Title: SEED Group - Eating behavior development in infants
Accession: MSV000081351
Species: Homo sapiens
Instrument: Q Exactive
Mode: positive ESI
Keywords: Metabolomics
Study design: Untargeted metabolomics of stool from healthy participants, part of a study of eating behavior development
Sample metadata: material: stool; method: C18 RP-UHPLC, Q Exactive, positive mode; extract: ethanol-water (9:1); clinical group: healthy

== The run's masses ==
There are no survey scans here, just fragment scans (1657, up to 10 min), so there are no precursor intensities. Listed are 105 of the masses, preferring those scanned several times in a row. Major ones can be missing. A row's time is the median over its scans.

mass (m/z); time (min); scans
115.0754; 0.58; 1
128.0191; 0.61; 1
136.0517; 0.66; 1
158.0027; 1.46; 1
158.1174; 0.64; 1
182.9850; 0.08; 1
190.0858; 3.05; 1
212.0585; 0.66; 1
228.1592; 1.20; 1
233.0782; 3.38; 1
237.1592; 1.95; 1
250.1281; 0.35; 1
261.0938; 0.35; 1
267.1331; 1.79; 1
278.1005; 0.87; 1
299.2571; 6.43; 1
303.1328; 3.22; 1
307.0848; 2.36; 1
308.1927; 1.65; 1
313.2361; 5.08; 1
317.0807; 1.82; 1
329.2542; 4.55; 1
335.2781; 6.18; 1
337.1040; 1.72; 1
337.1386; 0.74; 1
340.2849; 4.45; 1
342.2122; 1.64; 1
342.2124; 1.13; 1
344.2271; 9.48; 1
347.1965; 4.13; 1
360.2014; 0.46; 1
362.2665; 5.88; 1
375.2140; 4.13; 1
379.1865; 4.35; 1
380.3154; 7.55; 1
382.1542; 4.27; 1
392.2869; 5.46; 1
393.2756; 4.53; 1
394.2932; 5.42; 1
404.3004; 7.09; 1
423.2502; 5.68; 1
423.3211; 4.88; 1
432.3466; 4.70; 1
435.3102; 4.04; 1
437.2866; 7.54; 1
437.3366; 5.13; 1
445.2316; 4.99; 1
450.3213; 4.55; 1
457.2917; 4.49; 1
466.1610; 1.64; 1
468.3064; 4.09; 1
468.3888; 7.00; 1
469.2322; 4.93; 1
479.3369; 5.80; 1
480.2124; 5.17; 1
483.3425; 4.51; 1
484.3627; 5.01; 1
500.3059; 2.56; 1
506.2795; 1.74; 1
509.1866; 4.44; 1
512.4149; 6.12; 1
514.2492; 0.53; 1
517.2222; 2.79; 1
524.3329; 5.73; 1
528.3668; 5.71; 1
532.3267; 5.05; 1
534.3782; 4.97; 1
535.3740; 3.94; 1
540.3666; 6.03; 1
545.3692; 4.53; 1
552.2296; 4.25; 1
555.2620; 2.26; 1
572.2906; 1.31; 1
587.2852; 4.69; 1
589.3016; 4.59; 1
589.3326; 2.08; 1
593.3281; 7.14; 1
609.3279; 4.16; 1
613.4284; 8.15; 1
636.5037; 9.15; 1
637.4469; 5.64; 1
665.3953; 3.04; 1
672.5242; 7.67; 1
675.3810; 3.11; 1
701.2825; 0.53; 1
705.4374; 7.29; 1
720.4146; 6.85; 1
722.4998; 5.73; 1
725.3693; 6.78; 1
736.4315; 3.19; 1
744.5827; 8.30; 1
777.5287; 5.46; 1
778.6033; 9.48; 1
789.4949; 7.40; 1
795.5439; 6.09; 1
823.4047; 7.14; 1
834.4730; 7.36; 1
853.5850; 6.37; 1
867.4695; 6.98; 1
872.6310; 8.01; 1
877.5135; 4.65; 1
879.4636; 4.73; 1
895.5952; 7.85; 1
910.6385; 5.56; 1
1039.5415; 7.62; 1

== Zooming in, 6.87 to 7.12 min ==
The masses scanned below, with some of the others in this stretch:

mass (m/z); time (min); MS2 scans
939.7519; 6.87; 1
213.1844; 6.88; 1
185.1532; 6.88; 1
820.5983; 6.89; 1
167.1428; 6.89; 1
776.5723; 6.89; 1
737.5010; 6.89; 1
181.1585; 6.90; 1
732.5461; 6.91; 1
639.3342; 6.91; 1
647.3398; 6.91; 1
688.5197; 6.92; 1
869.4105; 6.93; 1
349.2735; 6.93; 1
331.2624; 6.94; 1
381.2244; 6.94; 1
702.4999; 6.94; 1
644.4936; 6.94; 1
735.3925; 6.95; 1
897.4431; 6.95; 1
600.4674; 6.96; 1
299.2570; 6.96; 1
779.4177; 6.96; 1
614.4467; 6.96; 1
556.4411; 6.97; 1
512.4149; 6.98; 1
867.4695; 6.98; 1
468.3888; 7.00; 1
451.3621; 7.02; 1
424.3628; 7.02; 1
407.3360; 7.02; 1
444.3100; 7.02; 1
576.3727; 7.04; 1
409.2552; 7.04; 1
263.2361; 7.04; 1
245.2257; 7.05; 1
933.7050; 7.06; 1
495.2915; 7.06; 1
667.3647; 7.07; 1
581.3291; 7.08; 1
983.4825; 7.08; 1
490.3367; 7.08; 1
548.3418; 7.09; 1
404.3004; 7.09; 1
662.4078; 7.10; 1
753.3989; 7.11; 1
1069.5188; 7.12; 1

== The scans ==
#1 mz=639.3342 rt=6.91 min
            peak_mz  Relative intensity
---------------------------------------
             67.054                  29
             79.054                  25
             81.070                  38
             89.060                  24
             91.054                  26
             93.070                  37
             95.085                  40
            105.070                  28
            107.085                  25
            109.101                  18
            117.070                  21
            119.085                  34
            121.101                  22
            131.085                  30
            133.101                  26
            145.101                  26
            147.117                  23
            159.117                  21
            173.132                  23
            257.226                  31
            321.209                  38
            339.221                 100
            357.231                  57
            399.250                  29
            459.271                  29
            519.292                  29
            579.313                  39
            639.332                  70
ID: Mass differences fit C2H4O2 to 579.313, C6H12O6 to 459.271. Low-mass fragments fit 173.132 C13H17+, 159.117 C12H15+, 147.117 C11H15+, 145.101 C11H13+, 133.101 C10H13+, 131.085 C10H11+, 119.085 C9H11+, 117.070 C9H9+, 109.101 C8H13+, 107.085 C8H11+, 105.070 C8H9+, 95.085 C7H11+, 93.070 C7H9+, 91.054 C7H7+, 89.060 C4H9O2+, 81.070 C6H9+, 79.054 C6H7+, 67.054 C5H7+. Possible markers: 91.054 (benzyl or tropylium), 89.060 (polyethylene glycol unit).

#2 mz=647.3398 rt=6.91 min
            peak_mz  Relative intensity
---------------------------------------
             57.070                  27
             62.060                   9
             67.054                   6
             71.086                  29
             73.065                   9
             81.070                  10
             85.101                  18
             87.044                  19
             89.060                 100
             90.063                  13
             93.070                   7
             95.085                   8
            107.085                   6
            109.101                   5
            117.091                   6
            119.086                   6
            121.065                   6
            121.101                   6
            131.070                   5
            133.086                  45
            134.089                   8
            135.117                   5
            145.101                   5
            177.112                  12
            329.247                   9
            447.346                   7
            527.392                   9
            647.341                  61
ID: Low-mass fragments fit 135.117 C10H15+, 133.086 C6H13O3+, 131.070 C6H11O3+, 121.065 C8H9O+, 119.086 C9H11+, 109.101 C8H13+, 107.085 C8H11+, 95.085 C7H11+, 93.070 C7H9+, 89.060 C4H9O2+, 87.044 C4H7O2+, 85.101 C6H13+, 81.070 C6H9+, 73.065 C4H9O+, 71.086 C5H11+, 67.054 C5H7+, 62.060 C2H8NO+, 57.070 C4H9+. Possible markers: 133.086 (polyethylene glycol unit), 89.060 (polyethylene glycol unit). Ranked ion formulas (unconfirmed): C35H51O11+, score 0.25.

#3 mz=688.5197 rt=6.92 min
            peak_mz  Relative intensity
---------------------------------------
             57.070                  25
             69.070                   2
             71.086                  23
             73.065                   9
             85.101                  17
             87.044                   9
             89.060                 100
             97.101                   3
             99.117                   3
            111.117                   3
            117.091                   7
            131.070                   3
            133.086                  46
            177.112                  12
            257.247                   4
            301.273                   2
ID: [M+NH4]+ of C34H70O12; a weak lead is CCCCCCCCCCCCOCCOCCOCCOCCOCCOCCOCCOCCOCCOCCOCCO or something close to it. Class: Organooxygen compounds.
Peak formulas, by exact mass: 177.112 = C8H17O4+; 133.086 = C6H13O3+; 117.091 = C6H13O2+; 89.060 = C4H9O2+; 87.044 = C4H7O2+; 85.101 = C6H13+; 73.065 = C4H9O+; 71.086 = C5H11+; 57.070 = C4H9+

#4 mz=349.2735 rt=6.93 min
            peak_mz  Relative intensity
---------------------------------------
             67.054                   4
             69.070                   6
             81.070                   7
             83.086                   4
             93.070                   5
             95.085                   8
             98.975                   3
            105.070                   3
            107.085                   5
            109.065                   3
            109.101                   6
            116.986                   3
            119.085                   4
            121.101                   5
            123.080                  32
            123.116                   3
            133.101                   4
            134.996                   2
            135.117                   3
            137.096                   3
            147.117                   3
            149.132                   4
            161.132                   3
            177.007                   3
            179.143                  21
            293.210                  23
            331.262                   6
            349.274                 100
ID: [M+H]+ of C22H36O3; a weak lead is 12,15-Epoxy-13,14-dimethyleicosa-10,12,14-trienoic acid, CCCCCc1oc(C=CCCCCCCCCC(=O)O)c(C)c1C or something close to it.
Candidates for C22H36O3 [M+H]+, with the chance of each: 12,15-Epoxy-13,14-dimethyleicosa-10,12,14-trienoic acid, CCCCCc1oc(C=CCCCCCCCCC(=O)O)c(C)c1C (0.34); none of these (0.66)
Peak formulas, by exact mass: 349.274 = C22H37O3+ precursor; 331.262 = C22H35O2+ (loss of H2O); 293.210 = C18H29O3+ (loss of C4H8); 179.143 = C12H19O+; 161.132 = C12H17+; 149.132 = C11H17+; 147.117 = C11H15+; 137.096 = C9H13O+; 135.117 = C10H15+; 133.101 = C10H13+; 123.116 = C9H15+; 123.080 = C8H11O+; 119.085 = C9H11+; 109.101 = C8H13+; 109.065 = C7H9O+; 107.085 = C8H11+; 105.070 = C8H9+; 95.085 = C7H11+; 93.070 = C7H9+; 83.086 = C6H11+; 81.070 = C6H9+; 69.070 = C5H9+; 67.054 = C5H7+

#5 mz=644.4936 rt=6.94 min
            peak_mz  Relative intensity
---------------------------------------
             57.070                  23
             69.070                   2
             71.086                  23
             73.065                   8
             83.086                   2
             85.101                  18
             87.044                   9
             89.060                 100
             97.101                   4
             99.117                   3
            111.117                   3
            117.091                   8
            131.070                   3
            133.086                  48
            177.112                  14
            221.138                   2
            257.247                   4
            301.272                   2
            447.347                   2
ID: [M+NH4]+ of C32H66O11; a weak lead is CCCCCCCCCCCCOCCOCCOCCOCCOCCOCCOCCOCCOCCOCCO or something close to it.
Peak formulas, by exact mass: 257.247 = C16H33O2+; 177.112 = C8H17O4+; 133.086 = C6H13O3+; 117.091 = C6H13O2+; 89.060 = C4H9O2+; 87.044 = C4H7O2+; 85.101 = C6H13+; 73.065 = C4H9O+; 71.086 = C5H11+; 57.070 = C4H9+

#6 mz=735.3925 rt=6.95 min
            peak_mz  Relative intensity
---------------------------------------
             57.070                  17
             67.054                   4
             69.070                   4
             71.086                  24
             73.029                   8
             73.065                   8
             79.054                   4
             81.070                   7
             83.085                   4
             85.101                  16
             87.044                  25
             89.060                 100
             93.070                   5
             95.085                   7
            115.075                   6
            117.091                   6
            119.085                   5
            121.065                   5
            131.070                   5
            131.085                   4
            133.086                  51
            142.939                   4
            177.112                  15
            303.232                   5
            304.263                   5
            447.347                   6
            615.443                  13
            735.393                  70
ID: Ranked ion formulas (unconfirmed): C39H59O13+, score 0.61. The first would be C39H58O13 as [M+H]+. Assuming C39H59O13+: fragments: 447.347 C28H47O4+, 303.232 C20H31O2+, 177.112 C8H17O4+, 133.086 C6H13O3+, 131.085 C10H11+, 131.070 C6H11O3+, 121.065 C8H9O+, 119.085 C9H11+, 117.091 C6H13O2+, 115.075 C6H11O2+, 95.085 C7H11+, 93.070 C7H9+, 89.060 C4H9O2+, 87.044 C4H7O2+, 85.101 C6H13+, 81.070 C6H9+, 73.065 C4H9O+, 73.029 C3H5O2+, 71.086 C5H11+, 69.070 C5H9+, 57.070 C4H9+.

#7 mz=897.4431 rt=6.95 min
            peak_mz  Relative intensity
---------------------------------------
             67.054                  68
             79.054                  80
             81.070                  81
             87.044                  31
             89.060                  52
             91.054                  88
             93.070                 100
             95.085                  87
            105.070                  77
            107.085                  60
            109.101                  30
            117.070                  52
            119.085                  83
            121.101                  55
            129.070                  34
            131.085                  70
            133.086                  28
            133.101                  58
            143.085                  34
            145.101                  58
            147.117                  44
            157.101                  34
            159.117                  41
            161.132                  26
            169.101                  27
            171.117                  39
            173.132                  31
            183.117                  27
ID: Low-mass fragments fit 173.132 C13H17+, 171.117 C13H15+, 169.101 C13H13+, 161.132 C12H17+, 159.117 C12H15+, 157.101 C12H13+, 147.117 C11H15+, 145.101 C11H13+, 143.085 C11H11+, 133.101 C10H13+, 133.086 C6H13O3+, 131.085 C10H11+, 129.070 C10H9+, 119.085 C9H11+, 117.070 C9H9+, 109.101 C8H13+, 107.085 C8H11+, 105.070 C8H9+, 95.085 C7H11+, 93.070 C7H9+, 91.054 C7H7+, 89.060 C4H9O2+, 87.044 C4H7O2+, 81.070 C6H9+, 79.054 C6H7+, 67.054 C5H7+. Possible markers: 133.086 (polyethylene glycol unit), 91.054 (benzyl or tropylium), 89.060 (polyethylene glycol unit).

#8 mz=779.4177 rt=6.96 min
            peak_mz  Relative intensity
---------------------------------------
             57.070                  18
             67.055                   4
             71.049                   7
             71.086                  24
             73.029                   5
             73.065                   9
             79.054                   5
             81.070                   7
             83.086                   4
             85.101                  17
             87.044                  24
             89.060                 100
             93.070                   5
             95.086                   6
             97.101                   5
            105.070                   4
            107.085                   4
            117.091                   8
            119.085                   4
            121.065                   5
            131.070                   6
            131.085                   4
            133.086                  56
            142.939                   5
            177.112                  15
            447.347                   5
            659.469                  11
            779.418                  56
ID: Low-mass fragments fit 133.086 C6H13O3+, 131.070 C6H11O3+, 95.086 C7H11+, 93.070 C7H9+, 89.060 C4H9O2+, 87.044 C4H7O2+, 85.101 C6H13+, 81.070 C6H9+, 73.065 C4H9O+, 71.086 C5H11+, 71.049 C4H7O+, 57.070 C4H9+. Possible markers: 133.086 (polyethylene glycol unit), 89.060 (polyethylene glycol unit).

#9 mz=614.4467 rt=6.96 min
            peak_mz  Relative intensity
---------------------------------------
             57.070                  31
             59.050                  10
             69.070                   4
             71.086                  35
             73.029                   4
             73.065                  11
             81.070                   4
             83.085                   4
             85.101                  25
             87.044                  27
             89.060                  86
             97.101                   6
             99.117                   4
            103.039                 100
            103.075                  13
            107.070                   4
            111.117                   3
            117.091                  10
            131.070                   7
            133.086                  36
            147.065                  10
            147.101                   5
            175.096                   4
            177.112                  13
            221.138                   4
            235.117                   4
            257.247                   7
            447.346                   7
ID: [M+NH4]+ of C30H60O11; probably CCCCCCCCCCCCOCCOCCOCCOCCOCCOCCOCCOCCOCC(=O)O or a near isomer. Class: Carboxylic acids and derivatives.
Peak formulas, by exact mass: 257.247 = C16H33O2+; 235.117 = C10H19O6+; 177.112 = C8H17O4+; 147.101 = C7H15O3+; 147.065 = C6H11O4+; 133.086 = C6H13O3+; 131.070 = C6H11O3+; 117.091 = C6H13O2+; 103.075 = C5H11O2+; 103.039 = C4H7O3+; 97.101 = C7H13+; 89.060 = C4H9O2+; 87.044 = C4H7O2+; 85.101 = C6H13+; 81.070 = C6H9+; 73.065 = C4H9O+; 73.029 = C3H5O2+; 71.086 = C5H11+; 59.050 = C3H7O+; 57.070 = C4H9+

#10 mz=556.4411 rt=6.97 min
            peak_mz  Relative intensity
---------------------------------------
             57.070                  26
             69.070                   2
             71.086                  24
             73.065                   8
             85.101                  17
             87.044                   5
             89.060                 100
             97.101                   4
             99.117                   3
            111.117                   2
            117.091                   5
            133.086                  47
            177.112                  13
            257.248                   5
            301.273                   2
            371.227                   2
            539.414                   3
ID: [M+NH4]+ of C28H58O9; probably Octaethylene glycol monododecyl ether, CCCCCCCCCCCCOCCOCCOCCOCCOCCOCCOCCOCCO or a near isomer. Class: Organooxygen compounds.
Peak formulas, by exact mass: 257.248 = C16H33O2+; 177.112 = C8H17O4+; 133.086 = C6H13O3+; 117.091 = C6H13O2+; 89.060 = C4H9O2+; 87.044 = C4H7O2+; 85.101 = C6H13+; 73.065 = C4H9O+; 71.086 = C5H11+; 57.070 = C4H9+

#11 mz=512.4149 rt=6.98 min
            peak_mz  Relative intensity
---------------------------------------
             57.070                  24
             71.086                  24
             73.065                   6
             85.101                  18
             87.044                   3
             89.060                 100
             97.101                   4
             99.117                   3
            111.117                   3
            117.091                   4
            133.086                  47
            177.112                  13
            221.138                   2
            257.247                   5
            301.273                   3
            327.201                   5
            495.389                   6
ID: [M+NH4]+ of C26H54O8; a weak lead is Dodecylheptaglycol, CCCCCCCCCCCCOCCOCCOCCOCCOCCOCCOCCO or something close to it. Class: Organooxygen compounds.
Peak formulas, by exact mass: 495.389 = C26H55O8+ (loss of NH3); 327.201 = C14H31O8+; 257.247 = C16H33O2+; 177.112 = C8H17O4+; 133.086 = C6H13O3+; 117.091 = C6H13O2+; 97.101 = C7H13+; 89.060 = C4H9O2+; 85.101 = C6H13+; 73.065 = C4H9O+; 71.086 = C5H11+; 57.070 = C4H9+

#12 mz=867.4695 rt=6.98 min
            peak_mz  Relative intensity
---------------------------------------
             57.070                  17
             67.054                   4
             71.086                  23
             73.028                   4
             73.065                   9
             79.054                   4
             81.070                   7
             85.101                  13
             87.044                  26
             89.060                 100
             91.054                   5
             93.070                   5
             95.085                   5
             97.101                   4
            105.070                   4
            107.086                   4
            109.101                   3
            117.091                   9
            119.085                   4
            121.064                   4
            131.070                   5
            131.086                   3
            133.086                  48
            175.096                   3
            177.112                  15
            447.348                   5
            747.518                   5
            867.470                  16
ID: Tentative composition C40H78NaO14P2+. This ion alone may not settle the call.
Peak formulas, by exact mass: 867.470 = C40H78NaO14P2+ precursor; 177.112 = C8H17O4+; 133.086 = C6H13O3+; 131.070 = C6H11O3+; 119.085 = C9H11+; 117.091 = C6H13O2+; 105.070 = C8H9+; 95.085 = C7H11+; 93.070 = C7H9+; 91.054 = C7H7+; 89.060 = C4H9O2+; 87.044 = C4H7O2+; 85.101 = C6H13+; 81.070 = C6H9+; 73.065 = C4H9O+; 71.086 = C5H11+; 67.054 = C5H7+; 57.070 = C4H9+

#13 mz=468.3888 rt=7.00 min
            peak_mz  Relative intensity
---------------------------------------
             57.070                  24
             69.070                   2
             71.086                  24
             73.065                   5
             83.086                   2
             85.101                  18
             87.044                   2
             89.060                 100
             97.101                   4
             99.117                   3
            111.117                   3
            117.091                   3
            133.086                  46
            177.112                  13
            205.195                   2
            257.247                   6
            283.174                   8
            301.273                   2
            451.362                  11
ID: [M+NH4]+ of C24H50O7; a weak lead is Hexaethylene glycol monododecyl ether, CCCCCCCCCCCCOCCOCCOCCOCCOCCOCCO or something close to it. Class: Organooxygen compounds.
Peak formulas, by exact mass: 451.362 = C24H51O7+ (loss of NH3); 283.174 = C12H27O7+; 257.247 = C16H33O2+; 97.101 = C7H13+; 85.101 = C6H13+; 73.065 = C4H9O+; 71.086 = C5H11+; 57.070 = C4H9+

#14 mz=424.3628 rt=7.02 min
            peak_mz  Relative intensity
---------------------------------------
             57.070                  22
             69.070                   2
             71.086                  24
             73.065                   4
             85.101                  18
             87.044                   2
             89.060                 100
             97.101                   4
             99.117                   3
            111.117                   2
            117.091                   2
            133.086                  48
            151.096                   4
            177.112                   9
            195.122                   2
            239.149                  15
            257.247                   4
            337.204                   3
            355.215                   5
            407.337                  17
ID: [M+NH4]+ of C22H46O6; a weak lead is Laureth-5, CCCCCCCCCCCCOCCOCCOCCOCCOCCO or something close to it. Class: Organooxygen compounds.
Peak formulas, by exact mass: 407.337 = C22H47O6+ (loss of NH3); 239.149 = C10H23O6+; 85.101 = C6H13+; 73.065 = C4H9O+; 71.086 = C5H11+; 57.070 = C4H9+

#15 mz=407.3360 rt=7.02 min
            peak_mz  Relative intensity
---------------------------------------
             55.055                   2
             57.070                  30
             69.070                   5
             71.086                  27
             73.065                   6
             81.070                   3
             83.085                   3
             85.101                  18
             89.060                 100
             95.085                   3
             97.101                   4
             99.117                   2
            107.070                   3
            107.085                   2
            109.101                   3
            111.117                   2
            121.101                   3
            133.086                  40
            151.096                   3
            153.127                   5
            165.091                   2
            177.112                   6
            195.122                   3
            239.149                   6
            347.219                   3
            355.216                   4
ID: Appears at about the same time as scan 14, and together they fit one molecule, C22H46O6, as [M+NH4]+ there and [M+H]+ here. [M+H]+ of C22H46O6. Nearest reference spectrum Laureth-5, CCCCCCCCCCCCOCCOCCOCCOCCOCCO; the fit is partial, so an isomer is as likely. Chain isomers are possible.
Peak formulas, by exact mass: 239.149 = C10H23O6+; 195.122 = C8H19O5+; 151.096 = C6H15O4+; 111.117 = C8H15+; 99.117 = C7H15+; 97.101 = C7H13+; 85.101 = C6H13+; 83.085 = C6H11+; 73.065 = C4H9O+; 71.086 = C5H11+; 69.070 = C5H9+; 57.070 = C4H9+

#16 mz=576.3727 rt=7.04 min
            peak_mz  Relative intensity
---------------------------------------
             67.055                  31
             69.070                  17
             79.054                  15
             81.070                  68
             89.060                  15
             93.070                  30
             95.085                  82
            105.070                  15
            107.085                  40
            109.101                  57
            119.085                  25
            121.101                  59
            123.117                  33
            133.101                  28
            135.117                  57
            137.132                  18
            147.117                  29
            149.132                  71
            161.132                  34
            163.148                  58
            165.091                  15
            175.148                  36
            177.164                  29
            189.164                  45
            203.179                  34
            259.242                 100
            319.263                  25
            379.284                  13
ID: C29H54NO10+; most likely C29H50O10 as [M+NH4]+. No structure assigned.
Peak formulas, by exact mass: 379.284 = C23H39O4+; 319.263 = C21H35O2+; 259.242 = C19H31+; 203.179 = C15H23+; 189.164 = C14H21+; 177.164 = C13H21+; 175.148 = C13H19+; 165.091 = C10H13O2+; 163.148 = C12H19+; 161.132 = C12H17+; 149.132 = C11H17+; 147.117 = C11H15+; 137.132 = C10H17+; 135.117 = C10H15+; 133.101 = C10H13+; 123.117 = C9H15+; 119.085 = C9H11+; 109.101 = C8H13+; 107.085 = C8H11+; 105.070 = C8H9+; 95.085 = C7H11+; 93.070 = C7H9+; 89.060 = C4H9O2+; 81.070 = C6H9+; 79.054 = C6H7+; 69.070 = C5H9+; 67.055 = C5H7+

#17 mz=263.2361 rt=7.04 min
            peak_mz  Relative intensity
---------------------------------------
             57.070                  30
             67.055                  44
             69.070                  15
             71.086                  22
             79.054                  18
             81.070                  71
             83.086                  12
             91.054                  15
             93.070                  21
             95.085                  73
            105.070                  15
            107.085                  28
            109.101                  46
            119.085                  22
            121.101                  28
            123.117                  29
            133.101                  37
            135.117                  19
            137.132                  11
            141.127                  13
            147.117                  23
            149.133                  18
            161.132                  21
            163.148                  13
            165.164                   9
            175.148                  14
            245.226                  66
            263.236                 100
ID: The ion is C18H31O+. Class: Fatty Acyls.
Peak formulas, by exact mass: 263.236 = C18H31O+ precursor; 245.226 = C18H29+ (loss of H2O); 175.148 = C13H19+ (loss of C5H12O); 165.164 = C12H21+ (loss of C6H10O); 163.148 = C12H19+; 161.132 = C12H17+; 149.133 = C11H17+; 147.117 = C11H15+; 141.127 = C9H17O+; 137.132 = C10H17+; 135.117 = C10H15+; 133.101 = C10H13+; 123.117 = C9H15+; 119.085 = C9H11+; 109.101 = C8H13+; 107.085 = C8H11+; 105.070 = C8H9+; 95.085 = C7H11+; 93.070 = C7H9+; 91.054 = C7H7+; 83.086 = C6H11+; 81.070 = C6H9+; 79.054 = C6H7+; 71.086 = C5H11+; 69.070 = C5H9+; 67.055 = C5H7+; 57.070 = C4H9+

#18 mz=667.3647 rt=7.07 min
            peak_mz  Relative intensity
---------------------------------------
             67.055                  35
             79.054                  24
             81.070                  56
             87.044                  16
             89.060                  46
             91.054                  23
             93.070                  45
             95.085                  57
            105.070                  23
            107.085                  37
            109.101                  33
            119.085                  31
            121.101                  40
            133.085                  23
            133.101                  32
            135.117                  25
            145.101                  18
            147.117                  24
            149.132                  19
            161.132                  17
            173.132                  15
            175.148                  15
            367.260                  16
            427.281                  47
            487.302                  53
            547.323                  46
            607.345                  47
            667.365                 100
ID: Mass differences fit C2H4O2 to 607.345, C6H12O6 to 487.302. Low-mass fragments fit 173.132 C13H17+, 161.132 C12H17+, 149.132 C11H17+, 147.117 C11H15+, 145.101 C11H13+, 135.117 C10H15+, 133.101 C10H13+, 119.085 C9H11+, 109.101 C8H13+, 107.085 C8H11+, 105.070 C8H9+, 95.085 C7H11+, 93.070 C7H9+, 91.054 C7H7+, 89.060 C4H9O2+, 87.044 C4H7O2+, 81.070 C6H9+, 79.054 C6H7+, 67.055 C5H7+. Possible markers: 91.054 (benzyl or tropylium), 89.060 (polyethylene glycol unit). Ranked ion formulas (unconfirmed): C33H56NaO12+, score 0.20.

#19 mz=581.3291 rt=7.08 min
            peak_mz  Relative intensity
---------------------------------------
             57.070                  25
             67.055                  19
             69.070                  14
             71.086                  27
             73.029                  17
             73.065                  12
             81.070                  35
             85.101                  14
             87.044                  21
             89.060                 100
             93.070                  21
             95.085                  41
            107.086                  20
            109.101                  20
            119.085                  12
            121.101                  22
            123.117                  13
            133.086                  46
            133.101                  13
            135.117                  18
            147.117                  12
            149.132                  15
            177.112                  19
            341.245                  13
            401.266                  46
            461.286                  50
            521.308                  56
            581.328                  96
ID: Appears at about the same time as scan 16, and the two masses fit one molecule, C29H50O10, as [M+NH4]+ there and [M+Na]+ here. The ion is then C29H50NaO10+.
Peak formulas, by exact mass: 581.328 = C29H50NaO10+ precursor; 521.308 = C27H46NaO8+ (loss of C2H4O2); 461.286 = C25H42NaO6+; 401.266 = C23H38NaO4+; 341.245 = C21H34NaO2+; 177.112 = C8H17O4+; 149.132 = C11H17+; 147.117 = C11H15+; 135.117 = C10H15+; 133.101 = C10H13+; 133.086 = C6H13O3+; 123.117 = C9H15+; 119.085 = C9H11+; 109.101 = C8H13+; 107.086 = C8H11+; 95.085 = C7H11+; 93.070 = C7H9+; 89.060 = C4H9O2+; 87.044 = C4H7O2+; 85.101 = C6H13+; 81.070 = C6H9+; 73.065 = C4H9O+; 73.029 = C3H5O2+; 71.086 = C5H11+; 69.070 = C5H9+; 67.055 = C5H7+; 57.070 = C4H9+

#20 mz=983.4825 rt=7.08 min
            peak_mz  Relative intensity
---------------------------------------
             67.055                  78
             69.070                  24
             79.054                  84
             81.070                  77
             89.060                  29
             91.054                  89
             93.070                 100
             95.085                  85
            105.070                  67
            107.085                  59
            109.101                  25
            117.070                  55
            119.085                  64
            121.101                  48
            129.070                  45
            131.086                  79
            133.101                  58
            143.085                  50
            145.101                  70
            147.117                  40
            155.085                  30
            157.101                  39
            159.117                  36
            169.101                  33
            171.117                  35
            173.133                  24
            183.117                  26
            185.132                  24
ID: Low-mass fragments fit 173.133 C13H17+, 171.117 C13H15+, 169.101 C13H13+, 159.117 C12H15+, 157.101 C12H13+, 155.085 C12H11+, 147.117 C11H15+, 145.101 C11H13+, 143.085 C11H11+, 133.101 C10H13+, 131.086 C10H11+, 129.070 C10H9+, 119.085 C9H11+, 117.070 C9H9+, 109.101 C8H13+, 107.085 C8H11+, 105.070 C8H9+, 95.085 C7H11+, 93.070 C7H9+, 91.054 C7H7+, 89.060 C4H9O2+, 81.070 C6H9+, 79.054 C6H7+, 69.070 C5H9+, 67.055 C5H7+. Possible markers: 91.054 (benzyl or tropylium), 89.060 (polyethylene glycol unit).

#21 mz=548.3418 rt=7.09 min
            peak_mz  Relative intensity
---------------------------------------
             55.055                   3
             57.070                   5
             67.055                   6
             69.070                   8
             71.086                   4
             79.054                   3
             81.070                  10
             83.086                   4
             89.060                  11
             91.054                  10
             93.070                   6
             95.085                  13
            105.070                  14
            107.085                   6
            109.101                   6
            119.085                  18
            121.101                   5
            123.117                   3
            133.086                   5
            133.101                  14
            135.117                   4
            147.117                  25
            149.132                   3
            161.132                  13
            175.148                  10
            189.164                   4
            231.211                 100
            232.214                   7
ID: Tentative composition C27H50NO10+.
Peak formulas, by exact mass: 231.211 = C17H27+; 189.164 = C14H21+; 175.148 = C13H19+; 161.132 = C12H17+; 147.117 = C11H15+; 135.117 = C10H15+; 133.101 = C10H13+; 133.086 = C6H13O3+; 119.085 = C9H11+; 109.101 = C8H13+; 107.085 = C8H11+; 105.070 = C8H9+; 95.085 = C7H11+; 93.070 = C7H9+; 91.054 = C7H7+; 89.060 = C4H9O2+; 83.086 = C6H11+; 81.070 = C6H9+; 71.086 = C5H11+; 69.070 = C5H9+; 67.055 = C5H7+; 57.070 = C4H9+

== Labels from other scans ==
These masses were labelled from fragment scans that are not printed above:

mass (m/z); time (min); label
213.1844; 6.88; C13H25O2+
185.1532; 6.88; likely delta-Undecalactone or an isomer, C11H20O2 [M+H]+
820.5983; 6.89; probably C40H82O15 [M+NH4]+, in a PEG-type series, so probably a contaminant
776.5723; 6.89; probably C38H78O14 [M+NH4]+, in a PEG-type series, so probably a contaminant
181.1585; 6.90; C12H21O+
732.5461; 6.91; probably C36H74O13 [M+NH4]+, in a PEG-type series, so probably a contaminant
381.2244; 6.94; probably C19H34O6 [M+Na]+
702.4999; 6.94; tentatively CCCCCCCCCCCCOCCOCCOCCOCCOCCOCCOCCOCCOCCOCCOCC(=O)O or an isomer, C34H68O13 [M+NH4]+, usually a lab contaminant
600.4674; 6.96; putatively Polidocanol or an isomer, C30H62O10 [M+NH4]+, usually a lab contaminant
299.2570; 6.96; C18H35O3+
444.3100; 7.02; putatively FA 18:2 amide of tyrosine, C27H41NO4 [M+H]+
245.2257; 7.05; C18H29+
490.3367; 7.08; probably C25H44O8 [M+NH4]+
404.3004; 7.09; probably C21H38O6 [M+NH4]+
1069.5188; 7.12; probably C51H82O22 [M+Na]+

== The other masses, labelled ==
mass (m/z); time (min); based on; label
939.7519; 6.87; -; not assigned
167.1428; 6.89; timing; probably [M+H-H2O]+ of the molecule that gives 185.1532 (likely delta-Undecalactone or an isomer)
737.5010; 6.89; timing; probably [M+Na]+ of the molecule that gives 732.5461 (C36H74O13), in a PEG-type series, so probably a contaminant
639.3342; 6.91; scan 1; not assigned
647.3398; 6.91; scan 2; not assigned
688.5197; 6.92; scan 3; tentatively CCCCCCCCCCCCOCCOCCOCCOCCOCCOCCOCCOCCOCCOCCOCCO or an isomer, C34H70O12 [M+NH4]+, usually a lab contaminant
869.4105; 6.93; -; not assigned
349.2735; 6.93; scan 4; tentatively 12,15-Epoxy-13,14-dimethyleicosa-10,12,14-trienoic acid or an isomer, C22H36O3 [M+H]+
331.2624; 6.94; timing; probably [M+H-H2O]+ of the molecule that gives 349.2735 (C22H36O3)
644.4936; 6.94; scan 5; tentatively CCCCCCCCCCCCOCCOCCOCCOCCOCCOCCOCCOCCOCCOCCO or an isomer, C32H66O11 [M+NH4]+, usually a lab contaminant
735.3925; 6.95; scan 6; not assigned
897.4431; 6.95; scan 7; not assigned
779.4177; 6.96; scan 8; not assigned
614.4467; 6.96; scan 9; likely CCCCCCCCCCCCOCCOCCOCCOCCOCCOCCOCCOCCOCC(=O)O or an isomer, C30H60O11 [M+NH4]+, usually a lab contaminant
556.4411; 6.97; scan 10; likely Octaethylene glycol monododecyl ether or an isomer, C28H58O9 [M+NH4]+, usually a lab contaminant
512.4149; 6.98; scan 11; tentatively Dodecylheptaglycol or an isomer, C26H54O8 [M+NH4]+, usually a lab contaminant
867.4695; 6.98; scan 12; tentatively C40H78NaO14P2+
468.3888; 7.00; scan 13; tentatively Hexaethylene glycol monododecyl ether or an isomer, C24H50O7 [M+NH4]+, usually a lab contaminant
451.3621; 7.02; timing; probably [M+H]+ of the molecule that gives 468.3888 (tentatively Hexaethylene glycol monododecyl ether or an isomer), usually a lab contaminant
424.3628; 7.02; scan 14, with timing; probably [M+NH4]+ of the molecule that gives 407.3360 (tentatively Laureth-5 or an isomer), usually a lab contaminant
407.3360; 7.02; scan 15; tentatively Laureth-5 or an isomer, C22H46O6 [M+H]+, usually a lab contaminant
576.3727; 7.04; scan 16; probably C29H50O10 [M+NH4]+
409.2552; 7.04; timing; probably [M+Na]+ of the molecule that gives 404.3004 (C21H38O6)
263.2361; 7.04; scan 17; C18H31O+
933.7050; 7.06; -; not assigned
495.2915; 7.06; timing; probably [M+Na]+ of the molecule that gives 490.3367 (C25H44O8)
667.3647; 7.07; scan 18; not assigned
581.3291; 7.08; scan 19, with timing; probably [M+Na]+ of the molecule that gives 576.3727 (C29H50O10)
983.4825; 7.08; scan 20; not assigned
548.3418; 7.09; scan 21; tentatively C27H50NO10+
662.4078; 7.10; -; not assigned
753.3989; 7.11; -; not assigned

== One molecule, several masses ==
- At 6.88 min, 2 masses probably come from one molecule, likely delta-Undecalactone or an isomer (C11H20O2): 185.1532 [M+H]+ and 167.1428 [M+H-H2O]+.
- At 6.91 min, 2 masses probably come from one molecule, C36H74O13, in a PEG-type series, so probably a contaminant: 732.5461 [M+NH4]+ and 737.5010 [M+Na]+.
- At 6.93 min, 2 masses probably come from one molecule, tentatively 12,15-Epoxy-13,14-dimethyleicosa-10,12,14-trienoic acid or an isomer (C22H36O3): 349.2735 [M+H]+ and 331.2624 [M+H-H2O]+.
- At 7.00 min, 2 masses probably come from one molecule, tentatively Hexaethylene glycol monododecyl ether or an isomer (C24H50O7), usually a lab contaminant: 468.3888 [M+NH4]+ and 451.3621 [M+H]+.
- At 7.02 min, 2 masses probably come from one molecule, tentatively Laureth-5 or an isomer (C22H46O6), usually a lab contaminant: 407.3360 [M+H]+ and 424.3628 [M+NH4]+.
- At 7.04 min, 2 masses probably come from one molecule, C29H50O10: 576.3727 [M+NH4]+ and 581.3291 [M+Na]+.
- At 7.08 min, 2 masses probably come from one molecule, C25H44O8: 490.3367 [M+NH4]+ and 495.2915 [M+Na]+.
- At 7.09 min, 2 masses probably come from one molecule, C21H38O6: 404.3004 [M+NH4]+ and 409.2552 [M+Na]+.